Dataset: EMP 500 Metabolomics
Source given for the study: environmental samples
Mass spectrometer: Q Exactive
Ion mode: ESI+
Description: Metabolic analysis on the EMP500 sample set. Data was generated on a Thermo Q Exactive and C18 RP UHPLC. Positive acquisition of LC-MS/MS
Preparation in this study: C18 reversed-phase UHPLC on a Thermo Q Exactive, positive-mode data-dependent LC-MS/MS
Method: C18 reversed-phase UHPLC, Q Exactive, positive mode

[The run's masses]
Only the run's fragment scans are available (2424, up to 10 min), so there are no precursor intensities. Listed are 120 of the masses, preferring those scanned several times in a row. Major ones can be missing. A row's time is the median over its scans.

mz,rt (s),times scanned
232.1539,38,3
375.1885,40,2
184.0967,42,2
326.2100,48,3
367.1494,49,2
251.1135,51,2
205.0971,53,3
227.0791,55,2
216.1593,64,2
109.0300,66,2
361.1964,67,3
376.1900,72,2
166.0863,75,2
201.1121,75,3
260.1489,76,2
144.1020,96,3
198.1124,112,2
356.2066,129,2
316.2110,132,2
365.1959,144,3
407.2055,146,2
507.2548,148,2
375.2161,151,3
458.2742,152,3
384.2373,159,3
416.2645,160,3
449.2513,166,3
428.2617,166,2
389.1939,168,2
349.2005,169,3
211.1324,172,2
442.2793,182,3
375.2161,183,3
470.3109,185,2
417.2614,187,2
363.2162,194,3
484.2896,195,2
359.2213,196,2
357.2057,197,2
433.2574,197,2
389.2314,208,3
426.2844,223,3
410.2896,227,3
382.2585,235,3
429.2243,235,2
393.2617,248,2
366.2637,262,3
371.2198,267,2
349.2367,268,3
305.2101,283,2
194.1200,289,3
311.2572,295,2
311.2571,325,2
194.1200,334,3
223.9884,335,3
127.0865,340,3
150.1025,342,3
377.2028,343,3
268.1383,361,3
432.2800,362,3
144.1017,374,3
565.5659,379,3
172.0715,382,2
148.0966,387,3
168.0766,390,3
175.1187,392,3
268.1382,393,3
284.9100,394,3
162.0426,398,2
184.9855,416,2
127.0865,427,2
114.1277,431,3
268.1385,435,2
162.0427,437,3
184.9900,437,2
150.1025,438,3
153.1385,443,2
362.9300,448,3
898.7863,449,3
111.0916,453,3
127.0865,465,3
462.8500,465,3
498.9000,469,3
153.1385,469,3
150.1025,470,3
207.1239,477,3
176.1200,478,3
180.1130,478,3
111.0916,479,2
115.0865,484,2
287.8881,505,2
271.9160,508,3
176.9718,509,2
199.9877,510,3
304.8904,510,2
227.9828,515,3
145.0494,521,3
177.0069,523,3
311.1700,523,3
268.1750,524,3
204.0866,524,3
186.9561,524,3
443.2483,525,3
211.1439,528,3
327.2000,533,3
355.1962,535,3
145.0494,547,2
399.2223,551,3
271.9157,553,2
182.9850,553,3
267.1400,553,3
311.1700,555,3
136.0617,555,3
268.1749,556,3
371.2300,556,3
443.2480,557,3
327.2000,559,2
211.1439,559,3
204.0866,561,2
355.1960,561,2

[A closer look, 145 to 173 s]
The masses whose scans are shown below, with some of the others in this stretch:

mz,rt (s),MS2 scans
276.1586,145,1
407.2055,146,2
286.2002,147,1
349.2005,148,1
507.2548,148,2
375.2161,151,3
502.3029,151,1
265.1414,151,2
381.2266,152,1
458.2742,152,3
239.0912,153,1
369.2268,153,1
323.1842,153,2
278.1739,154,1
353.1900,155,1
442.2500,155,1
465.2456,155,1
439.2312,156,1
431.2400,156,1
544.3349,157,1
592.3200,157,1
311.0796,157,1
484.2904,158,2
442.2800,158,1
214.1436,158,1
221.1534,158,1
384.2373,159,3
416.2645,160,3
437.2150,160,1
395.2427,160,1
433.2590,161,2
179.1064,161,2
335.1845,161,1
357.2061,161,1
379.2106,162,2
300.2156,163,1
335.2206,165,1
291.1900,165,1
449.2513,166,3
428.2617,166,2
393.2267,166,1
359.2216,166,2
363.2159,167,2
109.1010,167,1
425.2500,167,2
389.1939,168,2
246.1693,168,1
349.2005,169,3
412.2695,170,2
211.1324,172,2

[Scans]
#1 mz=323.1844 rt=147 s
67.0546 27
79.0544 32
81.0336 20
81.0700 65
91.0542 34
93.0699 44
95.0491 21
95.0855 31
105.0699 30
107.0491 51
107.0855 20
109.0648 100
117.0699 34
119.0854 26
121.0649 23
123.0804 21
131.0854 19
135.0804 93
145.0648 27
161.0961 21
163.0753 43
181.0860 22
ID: Composition C18H27O5+; not identified further. Estimated probability 1.00.
Fragment ions:
  181.0860: C10H13O3+ (C8H14O2 lost)
  163.0753: C10H11O2+ (C8H16O3 lost)
  161.0961: C11H13O+ (C7H14O4 lost)
  145.0648: C10H9O+ (C8H18O4 lost)
  135.0804: C9H11O+ (C9H16O4 lost)
  131.0854: C10H11+ (C8H16O5 lost)
  123.0804: C8H11O+
  121.0649: C8H9O+
  119.0854: C9H11+
  117.0699: C9H9+
  109.0648: C7H9O+
  107.0855: C8H11+
  107.0491: C7H7O+
  105.0699: C8H9+
  95.0855: C7H11+
  95.0491: C6H7O+
  93.0699: C7H9+
  91.0542: C7H7+
  81.0700: C6H9+
  81.0336: C5H5O+
  79.0544: C6H7+
  67.0546: C5H7+

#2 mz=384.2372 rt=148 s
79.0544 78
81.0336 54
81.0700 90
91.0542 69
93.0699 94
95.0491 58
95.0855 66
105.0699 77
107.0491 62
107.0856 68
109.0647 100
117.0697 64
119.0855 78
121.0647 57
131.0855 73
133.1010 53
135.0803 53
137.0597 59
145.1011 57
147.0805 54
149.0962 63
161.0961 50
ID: C20H34NO6+; most likely C20H30O6 as [M+NH4]+. No structure assigned. Estimated probability 0.99.
Fragment ions:
  161.0961: C11H13O+
  149.0962: C10H13O+
  147.0805: C10H11O+
  145.1011: C11H13+
  137.0597: C8H9O2+
  135.0803: C9H11O+
  133.1010: C10H13+
  131.0855: C10H11+
  121.0647: C8H9O+
  119.0855: C9H11+
  117.0697: C9H9+
  109.0647: C7H9O+
  107.0856: C8H11+
  107.0491: C7H7O+
  105.0699: C8H9+
  95.0855: C7H11+
  95.0491: C6H7O+
  93.0699: C7H9+
  91.0542: C7H7+
  81.0700: C6H9+
  81.0336: C5H5O+
  79.0544: C6H7+

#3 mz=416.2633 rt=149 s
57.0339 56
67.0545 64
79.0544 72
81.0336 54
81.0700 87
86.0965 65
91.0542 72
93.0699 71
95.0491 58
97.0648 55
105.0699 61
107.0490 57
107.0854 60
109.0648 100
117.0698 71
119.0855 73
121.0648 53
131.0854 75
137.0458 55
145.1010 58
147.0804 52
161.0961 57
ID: Composition C21H38NO7+; not identified further. This scan alone may not settle the call. Estimated probability 0.90.
Fragment ions:
  161.0961: C11H13O+
  147.0804: C10H11O+
  145.1010: C11H13+
  131.0854: C10H11+
  121.0648: C8H9O+
  119.0855: C9H11+
  117.0698: C9H9+
  109.0648: C7H9O+
  107.0854: C8H11+
  107.0490: C7H7O+
  105.0699: C8H9+
  97.0648: C6H9O+
  95.0491: C6H7O+
  93.0699: C7H9+
  91.0542: C7H7+
  81.0700: C6H9+
  81.0336: C5H5O+
  79.0544: C6H7+
  67.0545: C5H7+
  57.0339: C3H5O+

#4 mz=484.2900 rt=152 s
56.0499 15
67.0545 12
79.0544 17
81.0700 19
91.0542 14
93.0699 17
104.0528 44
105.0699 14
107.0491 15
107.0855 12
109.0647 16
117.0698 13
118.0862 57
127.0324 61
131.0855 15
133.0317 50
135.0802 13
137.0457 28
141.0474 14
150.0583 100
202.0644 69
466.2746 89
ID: Ion formula probably C25H42NO8+. Estimated probability 0.56.
Fragment ions:
  202.0644: C15H8N+
  135.0802: C9H11O+
  131.0855: C10H11+
  118.0862: C5H12NO2+
  117.0698: C9H9+
  109.0647: C7H9O+
  107.0855: C8H11+
  107.0491: C7H7O+
  105.0699: C8H9+
  93.0699: C7H9+
  91.0542: C7H7+
  81.0700: C6H9+
  79.0544: C6H7+
  67.0545: C5H7+
  56.0499: C3H6N+

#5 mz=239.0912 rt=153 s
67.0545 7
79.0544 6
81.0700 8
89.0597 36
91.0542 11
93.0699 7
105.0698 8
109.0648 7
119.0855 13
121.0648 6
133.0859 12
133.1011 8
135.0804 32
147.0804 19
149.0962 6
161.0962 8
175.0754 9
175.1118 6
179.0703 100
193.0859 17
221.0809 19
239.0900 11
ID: C12H15O5+; most likely C12H14O5 as [M+H]+. No structure assigned. Estimated probability 0.71.
Fragment ions:
  239.0900: C12H15O5+ (precursor)
  221.0809: C12H13O4+ (H2O lost)
  193.0859: C11H13O3+ (CH2O2 lost)
  179.0703: C10H11O3+ (C2H4O2 lost)
  175.0754: C11H11O2+ (CH2O2 + H2O lost)
  161.0962: C11H13O+ (CH2O4 lost)
  149.0962: C10H13O+ (C2H2O4 lost)
  147.0804: C10H11O+ (C2H4O4 lost)
  135.0804: C9H11O+ (C3H4O4 lost)
  133.1011: C10H13+ (C2H2O5 lost)
  121.0648: C8H9O+ (C4H6O4 lost)
  119.0855: C9H11+ (C3H4O5 lost)
  109.0648: C7H9O+ (C5H6O4 lost)
  105.0698: C8H9+ (C4H6O5 lost)
  93.0699: C7H9+ (C5H6O5 lost)
  91.0542: C7H7+ (C5H8O5 lost)
  89.0597: C4H9O2+ (C8H6O3 lost)
  81.0700: C6H9+ (C6H6O5 lost)
  79.0544: C6H7+ (C6H8O5 lost)
  67.0545: C5H7+ (C7H8O5 lost)

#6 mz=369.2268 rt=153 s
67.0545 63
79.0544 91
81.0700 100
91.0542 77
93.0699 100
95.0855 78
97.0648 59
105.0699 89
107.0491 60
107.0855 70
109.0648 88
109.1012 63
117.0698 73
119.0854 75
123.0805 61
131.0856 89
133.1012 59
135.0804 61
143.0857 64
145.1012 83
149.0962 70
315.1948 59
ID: Ion formula probably C18H34NaO6+. Estimated probability 0.65.
Fragment ions:
  149.0962: C10H13O+
  145.1012: C11H13+
  143.0857: C11H11+
  135.0804: C9H11O+
  133.1012: C10H13+
  131.0856: C10H11+
  123.0805: C8H11O+
  119.0854: C9H11+
  117.0698: C9H9+
  109.1012: C8H13+
  109.0648: C7H9O+
  107.0855: C8H11+
  107.0491: C7H7O+
  105.0699: C8H9+
  97.0648: C6H9O+
  95.0855: C7H11+
  93.0699: C7H9+
  91.0542: C7H7+
  81.0700: C6H9+
  79.0544: C6H7+
  67.0545: C5H7+

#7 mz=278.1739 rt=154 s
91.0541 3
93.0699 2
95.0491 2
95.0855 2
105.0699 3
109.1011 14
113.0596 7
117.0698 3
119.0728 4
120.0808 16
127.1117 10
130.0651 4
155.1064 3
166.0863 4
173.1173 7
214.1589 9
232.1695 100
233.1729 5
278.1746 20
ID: C16H24NO3+; most likely C16H23NO3 as [M+H]+. No structure assigned. Estimated probability 0.94. Class: Carboxylic acids and derivatives.
Fragment ions:
  278.1746: C16H24NO3+ (precursor)
  232.1695: C15H22NO+ (CH2O2 lost)
  214.1589: C15H20N+ (CH2O2 + H2O lost)
  173.1173: C9H17O3+ (C7H7N lost)
  127.1117: C8H15O+ (C8H9NO2 lost)
  120.0808: C8H10N+ (C8H14O3 lost)
  113.0596: C6H9O2+ (C10H15NO lost)
  109.1011: C8H13+ (C8H11NO3 lost)
Possible structures for C16H23NO3 [M+H]+ (probability):
  18% CCCCCC(=O)CNC(Cc1ccccc1)C(=O)O (in silico)
  82% other

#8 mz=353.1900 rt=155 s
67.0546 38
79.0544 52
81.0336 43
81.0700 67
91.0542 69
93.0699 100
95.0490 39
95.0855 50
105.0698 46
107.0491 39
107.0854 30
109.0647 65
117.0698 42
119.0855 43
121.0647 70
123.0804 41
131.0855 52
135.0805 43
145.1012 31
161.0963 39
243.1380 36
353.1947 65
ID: Tentative formulas, best first: C26H25O+, score 0.79. If C26H25O+: fragments: 161.0963 C11H13O+, 145.1012 C11H13+, 135.0805 C9H11O+, 131.0855 C10H11+, 123.0804 C8H11O+, 121.0647 C8H9O+, 119.0855 C9H11+, 117.0698 C9H9+, 109.0647 C7H9O+, 107.0854 C8H11+, 107.0491 C7H7O+, 105.0698 C8H9+, 95.0855 C7H11+, 95.0490 C6H7O+, 93.0699 C7H9+, 91.0542 C7H7+, 81.0700 C6H9+, 81.0336 C5H5O+, 79.0544 C6H7+, 67.0546 C5H7+.

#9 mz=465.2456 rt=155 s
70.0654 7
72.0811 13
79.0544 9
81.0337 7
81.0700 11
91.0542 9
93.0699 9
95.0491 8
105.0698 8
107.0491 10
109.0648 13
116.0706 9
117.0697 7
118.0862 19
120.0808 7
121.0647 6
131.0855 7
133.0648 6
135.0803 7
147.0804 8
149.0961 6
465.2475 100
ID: By mass alone: 149.0961 C10H13O+, 131.0855 C10H11+, 120.0808 C8H10N+, 118.0862 C5H12NO2+, 117.0697 C9H9+, 116.0706 C5H10NO2+, 109.0648 C7H9O+, 107.0491 C7H7O+, 105.0698 C8H9+, 95.0491 C6H7O+, 93.0699 C7H9+, 91.0542 C7H7+, 81.0700 C6H9+, 81.0337 C5H5O+, 79.0544 C6H7+, 72.0811 C4H10N+, 70.0654 C4H8N+. Often a marker: 120.0808 (phenylalanine immonium), 91.0542 (benzyl or tropylium), 70.0654 (proline immonium); isomers are possible.

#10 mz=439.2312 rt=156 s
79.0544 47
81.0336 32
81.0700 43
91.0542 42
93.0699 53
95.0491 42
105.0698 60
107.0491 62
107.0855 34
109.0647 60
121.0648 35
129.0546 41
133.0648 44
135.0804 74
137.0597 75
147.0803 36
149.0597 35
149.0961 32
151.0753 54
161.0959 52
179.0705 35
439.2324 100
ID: Ion formula probably C23H35O8+. Estimated probability 0.72.
Fragment ions:
  439.2324: C23H35O8+ (precursor)
  179.0705: C10H11O3+
  161.0959: C11H13O+
  151.0753: C9H11O2+
  149.0961: C10H13O+
  149.0597: C9H9O2+
  147.0803: C10H11O+
  137.0597: C8H9O2+
  135.0804: C9H11O+
  133.0648: C9H9O+
  129.0546: C6H9O3+
  121.0648: C8H9O+
  109.0647: C7H9O+
  107.0855: C8H11+
  107.0491: C7H7O+
  105.0698: C8H9+
  95.0491: C6H7O+
  93.0699: C7H9+
  91.0542: C7H7+
  81.0700: C6H9+
  81.0336: C5H5O+
  79.0544: C6H7+

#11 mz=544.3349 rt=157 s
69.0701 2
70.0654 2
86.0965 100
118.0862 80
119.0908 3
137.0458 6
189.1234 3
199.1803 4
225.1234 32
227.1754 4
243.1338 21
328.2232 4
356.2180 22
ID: Ion formula probably C24H50NO12+. This scan alone may not settle the call. Estimated probability 0.51.

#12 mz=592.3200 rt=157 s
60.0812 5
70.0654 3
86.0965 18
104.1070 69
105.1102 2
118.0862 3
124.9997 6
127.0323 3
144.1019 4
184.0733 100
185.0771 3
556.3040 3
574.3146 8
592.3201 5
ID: C28H51NO10P+; most likely C28H50NO10P as [M+H]+. No structure assigned. This scan alone may not settle the call. Estimated probability 0.81.
Fragment ions:
  592.3201: C28H51NO10P+ (precursor)
  574.3146: C28H49NO9P+ (H2O lost)
  184.0733: C5H15NO4P+
  124.9997: C2H6O4P+
  104.1070: C5H14NO+
  86.0965: C5H12N+
  60.0812: C3H10N+
Possible structures for C28H50NO10P [M+H]+ (probability):
  13% 2-(prostaglandin H2)-glycero-3-phosphocholine, CCCCCC(O)C=CC1C2CC(OO2)C1CC=CCCCC(=O)OC(CO)COP(=O)([O-])OCC[N+](C)(C)C
  9% 2-(prostaglandin E2)-glycero-3-phosphocholine, CCCCCC(O)C=CC1C(O)CC(=O)C1CC=CCCCC(=O)OC(CO)COP(=O)([O-])OCC[N+](C)(C)C
  78% other

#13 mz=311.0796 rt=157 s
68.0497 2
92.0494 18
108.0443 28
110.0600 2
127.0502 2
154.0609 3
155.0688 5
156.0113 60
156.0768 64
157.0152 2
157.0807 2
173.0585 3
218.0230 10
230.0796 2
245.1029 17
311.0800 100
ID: C12H14N4O4S, seen as [M+H]+. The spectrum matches Sulfadimethoxine, COc1cc(NS(=O)(=O)c2ccc(N)cc2)nc(OC)n1 (MSI level 2). The isomer Sulfadoxine (COc1ncnc(NS(=O)(=O)c2ccc(N)cc2)c1OC) fits about as well.
Fragment ions:
  311.0800: C12H15N4O4S+ (precursor)
  245.1029: C12H13N4O2+ (H2O2S lost)
  218.0230: C6H8N3O4S+ (C6H7N lost)
  156.0768: C6H10N3O2+ (C6H5NO2S lost)
  156.0113: C6H6NO2S+ (C6H9N3O2 lost)
  154.0609: C6H8N3O2+ (C6H7NO2S lost)
  127.0502: C5H7N2O2+ (C7H8N2O2S lost)
  110.0600: C6H8NO+
  108.0443: C6H6NO+
  92.0494: C6H6N+

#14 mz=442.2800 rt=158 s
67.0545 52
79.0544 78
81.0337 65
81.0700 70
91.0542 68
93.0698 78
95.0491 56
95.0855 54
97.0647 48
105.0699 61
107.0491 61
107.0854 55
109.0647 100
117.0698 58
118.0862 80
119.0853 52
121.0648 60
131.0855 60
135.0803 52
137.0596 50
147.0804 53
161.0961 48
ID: Composition C23H40NO7+; not identified further. Estimated probability 0.94.
Fragment ions:
  161.0961: C11H13O+
  147.0804: C10H11O+
  137.0596: C8H9O2+
  135.0803: C9H11O+
  131.0855: C10H11+
  121.0648: C8H9O+
  119.0853: C9H11+
  117.0698: C9H9+
  109.0647: C7H9O+
  107.0854: C8H11+
  107.0491: C7H7O+
  105.0699: C8H9+
  97.0647: C6H9O+
  95.0855: C7H11+
  95.0491: C6H7O+
  93.0698: C7H9+
  91.0542: C7H7+
  81.0700: C6H9+
  81.0337: C5H5O+
  79.0544: C6H7+
  67.0545: C5H7+

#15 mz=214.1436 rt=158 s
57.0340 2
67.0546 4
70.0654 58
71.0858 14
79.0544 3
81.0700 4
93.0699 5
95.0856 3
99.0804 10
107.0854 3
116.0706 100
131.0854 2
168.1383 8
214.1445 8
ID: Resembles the [M+H]+ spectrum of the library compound (CCCCCCCCCCCC(=O)N1CCCC1C(=O)O, m/z 298.2377); the precursor differs by -C6H12. Formula C11H19NO3, [M+H]+. Most simply C6H12 fewer (shorter chain), position undetermined. The link is tentative.
Fragment ions:
  214.1445: C11H20NO3+ (precursor)
  168.1383: C10H18NO+ (CH2O2 lost)
  116.0706: C5H10NO2+ (C6H10O lost)
  99.0804: C6H11O+ (C5H9NO2 lost)
  95.0856: C7H11+ (C4H9NO3 lost)
  81.0700: C6H9+ (C5H11NO3 lost)
  71.0858: C5H11+ (C6H9NO3 lost)
  70.0654: C4H8N+ (C7H12O3 lost)
  67.0546: C5H7+ (C6H13NO3 lost)

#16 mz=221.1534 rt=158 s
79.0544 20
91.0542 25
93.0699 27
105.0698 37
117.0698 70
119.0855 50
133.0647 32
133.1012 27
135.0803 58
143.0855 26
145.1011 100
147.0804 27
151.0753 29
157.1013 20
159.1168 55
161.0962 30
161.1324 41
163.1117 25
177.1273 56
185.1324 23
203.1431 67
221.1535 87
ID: Composition C14H21O2+; not identified further. Estimated probability 1.00.
Fragment ions:
  221.1535: C14H21O2+ (precursor)
  203.1431: C14H19O+ (H2O lost)
  185.1324: C14H17+ (2 H2O lost)
  177.1273: C12H17O+ (C2H4O lost)
  163.1117: C11H15O+ (C3H6O lost)
  161.1324: C12H17+ (C2H4O2 lost)
  161.0962: C11H13O+ (C3H8O lost)
  159.1168: C12H15+ (C2H6O2 lost)
  157.1013: C12H13+
  151.0753: C9H11O2+ (C5H10 lost)
  147.0804: C10H11O+ (C4H10O lost)
  145.1011: C11H13+ (C3H8O2 lost)
  143.0855: C11H11+
  135.0803: C9H11O+ (C5H10O lost)
  133.1012: C10H13+ (C4H8O2 lost)
  133.0647: C9H9O+ (C5H12O lost)
  119.0855: C9H11+ (C5H10O2 lost)
  117.0698: C9H9+ (C5H12O2 lost)
  105.0698: C8H9+ (C6H12O2 lost)
  93.0699: C7H9+ (C7H12O2 lost)
  91.0542: C7H7+ (C7H14O2 lost)
  79.0544: C6H7+ (C8H14O2 lost)

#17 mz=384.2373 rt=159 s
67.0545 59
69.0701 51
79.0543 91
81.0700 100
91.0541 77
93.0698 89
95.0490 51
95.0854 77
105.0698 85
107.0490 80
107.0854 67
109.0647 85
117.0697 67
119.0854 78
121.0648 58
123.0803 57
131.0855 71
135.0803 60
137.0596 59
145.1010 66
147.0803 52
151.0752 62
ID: Composition C20H34NO6+; not identified further. Estimated probability 1.00.
Fragment ions:
  151.0752: C9H11O2+
  147.0803: C10H11O+
  145.1010: C11H13+
  137.0596: C8H9O2+
  135.0803: C9H11O+
  131.0855: C10H11+
  123.0803: C8H11O+
  121.0648: C8H9O+
  119.0854: C9H11+
  117.0697: C9H9+
  109.0647: C7H9O+
  107.0854: C8H11+
  107.0490: C7H7O+
  105.0698: C8H9+
  95.0854: C7H11+
  95.0490: C6H7O+
  93.0698: C7H9+
  91.0541: C7H7+
  81.0700: C6H9+
  79.0543: C6H7+
  69.0701: C5H9+
  67.0545: C5H7+

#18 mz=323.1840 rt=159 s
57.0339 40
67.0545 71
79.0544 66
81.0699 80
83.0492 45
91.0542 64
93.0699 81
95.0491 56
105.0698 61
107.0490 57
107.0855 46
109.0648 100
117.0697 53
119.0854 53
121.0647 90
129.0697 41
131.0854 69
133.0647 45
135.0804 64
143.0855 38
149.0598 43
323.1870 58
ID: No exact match. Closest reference: 4-acetyloxy-8-(3-oxo-2-pent-2-enylcyclopenten-1-yl)octanoic acid, CCC=CCC1=C(CCCCC(CCC(=O)O)OC(C)=O)CCC1=O ([M+H]+ 351.2166), shifted by -28.0313 (-C2H4). Likely C18H26O5, observed as [M+H]+. Treat the relationship as a lead only.
Fragment ions:
  323.1870: C18H27O5+ (precursor)
  143.0855: C11H11+ (C7H16O5 lost)
  135.0804: C9H11O+ (C9H16O4 lost)
  133.0647: C9H9O+ (C9H18O4 lost)
  131.0854: C10H11+ (C8H16O5 lost)
  129.0697: C10H9+ (C8H18O5 lost)
  121.0647: C8H9O+
  119.0854: C9H11+
  117.0697: C9H9+
  109.0648: C7H9O+
  107.0855: C8H11+
  107.0490: C7H7O+
  105.0698: C8H9+
  95.0491: C6H7O+
  93.0699: C7H9+
  91.0542: C7H7+
  83.0492: C5H7O+
  81.0699: C6H9+
  79.0544: C6H7+
  67.0545: C5H7+
  57.0339: C3H5O+

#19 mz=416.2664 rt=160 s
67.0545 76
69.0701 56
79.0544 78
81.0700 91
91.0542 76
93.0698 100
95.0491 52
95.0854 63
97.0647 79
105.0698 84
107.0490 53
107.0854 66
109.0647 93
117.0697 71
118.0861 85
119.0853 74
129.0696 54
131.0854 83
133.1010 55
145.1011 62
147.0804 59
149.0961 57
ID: Composition C21H38NO7+; not identified further. Estimated probability 0.99.
Fragment ions:
  149.0961: C10H13O+
  147.0804: C10H11O+
  145.1011: C11H13+
  133.1010: C10H13+
  131.0854: C10H11+
  129.0696: C10H9+
  119.0853: C9H11+
  117.0697: C9H9+
  109.0647: C7H9O+
  107.0854: C8H11+
  107.0490: C7H7O+
  105.0698: C8H9+
  97.0647: C6H9O+
  95.0854: C7H11+
  95.0491: C6H7O+
  93.0698: C7H9+
  91.0542: C7H7+
  81.0700: C6H9+
  79.0544: C6H7+
  69.0701: C5H9+
  67.0545: C5H7+

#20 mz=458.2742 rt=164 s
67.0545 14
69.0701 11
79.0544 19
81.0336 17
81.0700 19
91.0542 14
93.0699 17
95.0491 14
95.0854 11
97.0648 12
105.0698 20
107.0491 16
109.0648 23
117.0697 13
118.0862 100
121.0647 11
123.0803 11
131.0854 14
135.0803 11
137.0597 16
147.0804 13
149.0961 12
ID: Ion formula probably C23H40NO8+. Estimated probability 0.53.
Fragment ions:
  149.0961: C10H13O+
  147.0804: C10H11O+
  137.0597: C8H9O2+
  135.0803: C9H11O+
  131.0854: C10H11+
  123.0803: C8H11O+
  121.0647: C8H9O+
  118.0862: C5H12NO2+
  117.0697: C9H9+
  109.0648: C7H9O+
  107.0491: C7H7O+
  105.0698: C8H9+
  97.0648: C6H9O+
  95.0854: C7H11+
  95.0491: C6H7O+
  93.0699: C7H9+
  91.0542: C7H7+
  81.0700: C6H9+
  81.0336: C5H5O+
  79.0544: C6H7+
  69.0701: C5H9+
  67.0545: C5H7+

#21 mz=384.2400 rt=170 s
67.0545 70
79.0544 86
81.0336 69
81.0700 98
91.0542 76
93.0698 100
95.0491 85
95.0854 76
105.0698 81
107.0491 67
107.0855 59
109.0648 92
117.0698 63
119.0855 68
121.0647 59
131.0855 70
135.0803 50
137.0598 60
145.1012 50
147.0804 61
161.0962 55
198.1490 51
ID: Composition C20H34NO6+; not identified further. Estimated probability 1.00.
Fragment ions:
  198.1490: C11H20NO2+ (C9H14O4 lost)
  161.0962: C11H13O+
  147.0804: C10H11O+
  145.1012: C11H13+
  137.0598: C8H9O2+
  135.0803: C9H11O+
  131.0855: C10H11+
  121.0647: C8H9O+
  119.0855: C9H11+
  117.0698: C9H9+
  109.0648: C7H9O+
  107.0855: C8H11+
  107.0491: C7H7O+
  105.0698: C8H9+
  95.0854: C7H11+
  95.0491: C6H7O+
  93.0698: C7H9+
  91.0542: C7H7+
  81.0700: C6H9+
  81.0336: C5H5O+
  79.0544: C6H7+
  67.0545: C5H7+

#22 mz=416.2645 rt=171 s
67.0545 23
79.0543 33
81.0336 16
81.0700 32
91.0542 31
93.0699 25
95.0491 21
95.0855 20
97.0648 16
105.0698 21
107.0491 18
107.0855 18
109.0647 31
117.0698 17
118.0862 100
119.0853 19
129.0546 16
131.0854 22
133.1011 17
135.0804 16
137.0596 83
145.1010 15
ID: Ion formula probably C21H38NO7+. Estimated probability 0.78.
Fragment ions:
  145.1010: C11H13+
  137.0596: C8H9O2+
  135.0804: C9H11O+
  133.1011: C10H13+
  131.0854: C10H11+
  129.0546: C6H9O3+
  119.0853: C9H11+
  117.0698: C9H9+
  109.0647: C7H9O+
  107.0855: C8H11+
  107.0491: C7H7O+
  105.0698: C8H9+
  97.0648: C6H9O+
  95.0855: C7H11+
  95.0491: C6H7O+
  93.0699: C7H9+
  91.0542: C7H7+
  81.0700: C6H9+
  81.0336: C5H5O+
  79.0543: C6H7+
  67.0545: C5H7+

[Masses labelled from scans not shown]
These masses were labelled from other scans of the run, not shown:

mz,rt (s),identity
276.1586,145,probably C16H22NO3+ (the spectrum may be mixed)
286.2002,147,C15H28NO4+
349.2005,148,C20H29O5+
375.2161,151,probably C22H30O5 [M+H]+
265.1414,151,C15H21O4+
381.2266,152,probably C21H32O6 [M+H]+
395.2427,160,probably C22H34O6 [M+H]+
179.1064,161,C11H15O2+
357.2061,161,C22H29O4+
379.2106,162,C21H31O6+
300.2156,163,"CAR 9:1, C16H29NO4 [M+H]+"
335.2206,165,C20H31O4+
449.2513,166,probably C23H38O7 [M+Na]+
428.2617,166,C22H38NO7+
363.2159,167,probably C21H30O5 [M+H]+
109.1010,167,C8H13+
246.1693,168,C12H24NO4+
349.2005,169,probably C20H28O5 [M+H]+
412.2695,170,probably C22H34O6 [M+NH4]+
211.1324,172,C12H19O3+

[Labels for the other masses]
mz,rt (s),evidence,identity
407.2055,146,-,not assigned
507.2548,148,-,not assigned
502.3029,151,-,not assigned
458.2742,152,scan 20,tentatively C23H40NO8+
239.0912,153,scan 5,probably C12H14O5 [M+H]+
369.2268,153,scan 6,tentatively C18H34NaO6+
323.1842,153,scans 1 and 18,"probably C18H26O5 [M+H]+, in a PEG-type series, so probably a contaminant"
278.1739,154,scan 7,probably C16H23NO3 [M+H]+
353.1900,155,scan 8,not assigned
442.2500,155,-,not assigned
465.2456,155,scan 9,not assigned
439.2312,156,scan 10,tentatively C23H35O8+
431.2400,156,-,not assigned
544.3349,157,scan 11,tentatively C24H50NO12+
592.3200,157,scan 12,probably C28H50NO10P [M+H]+
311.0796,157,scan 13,"putatively Sulfadimethoxine or an isomer, C12H14N4O4S [M+H]+, often an added standard"
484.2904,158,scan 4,tentatively C25H42NO8+
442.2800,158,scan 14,C23H40NO7+
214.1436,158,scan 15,probably C11H19NO3 [M+H]+
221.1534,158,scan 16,C14H21O2+
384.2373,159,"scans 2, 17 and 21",probably C20H30O6 [M+NH4]+
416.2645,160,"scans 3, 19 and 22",probably C21H38NO7+
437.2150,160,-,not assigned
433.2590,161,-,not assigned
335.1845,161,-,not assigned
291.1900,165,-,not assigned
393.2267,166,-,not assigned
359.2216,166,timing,probably [M+H-2H2O]+ of the molecule that gives 412.2695 (C22H34O6)
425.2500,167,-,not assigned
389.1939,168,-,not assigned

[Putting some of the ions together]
- At 170 s, 2 masses probably come from one molecule, C22H34O6: 412.2695 [M+NH4]+ and 359.2216 [M+H-2H2O]+.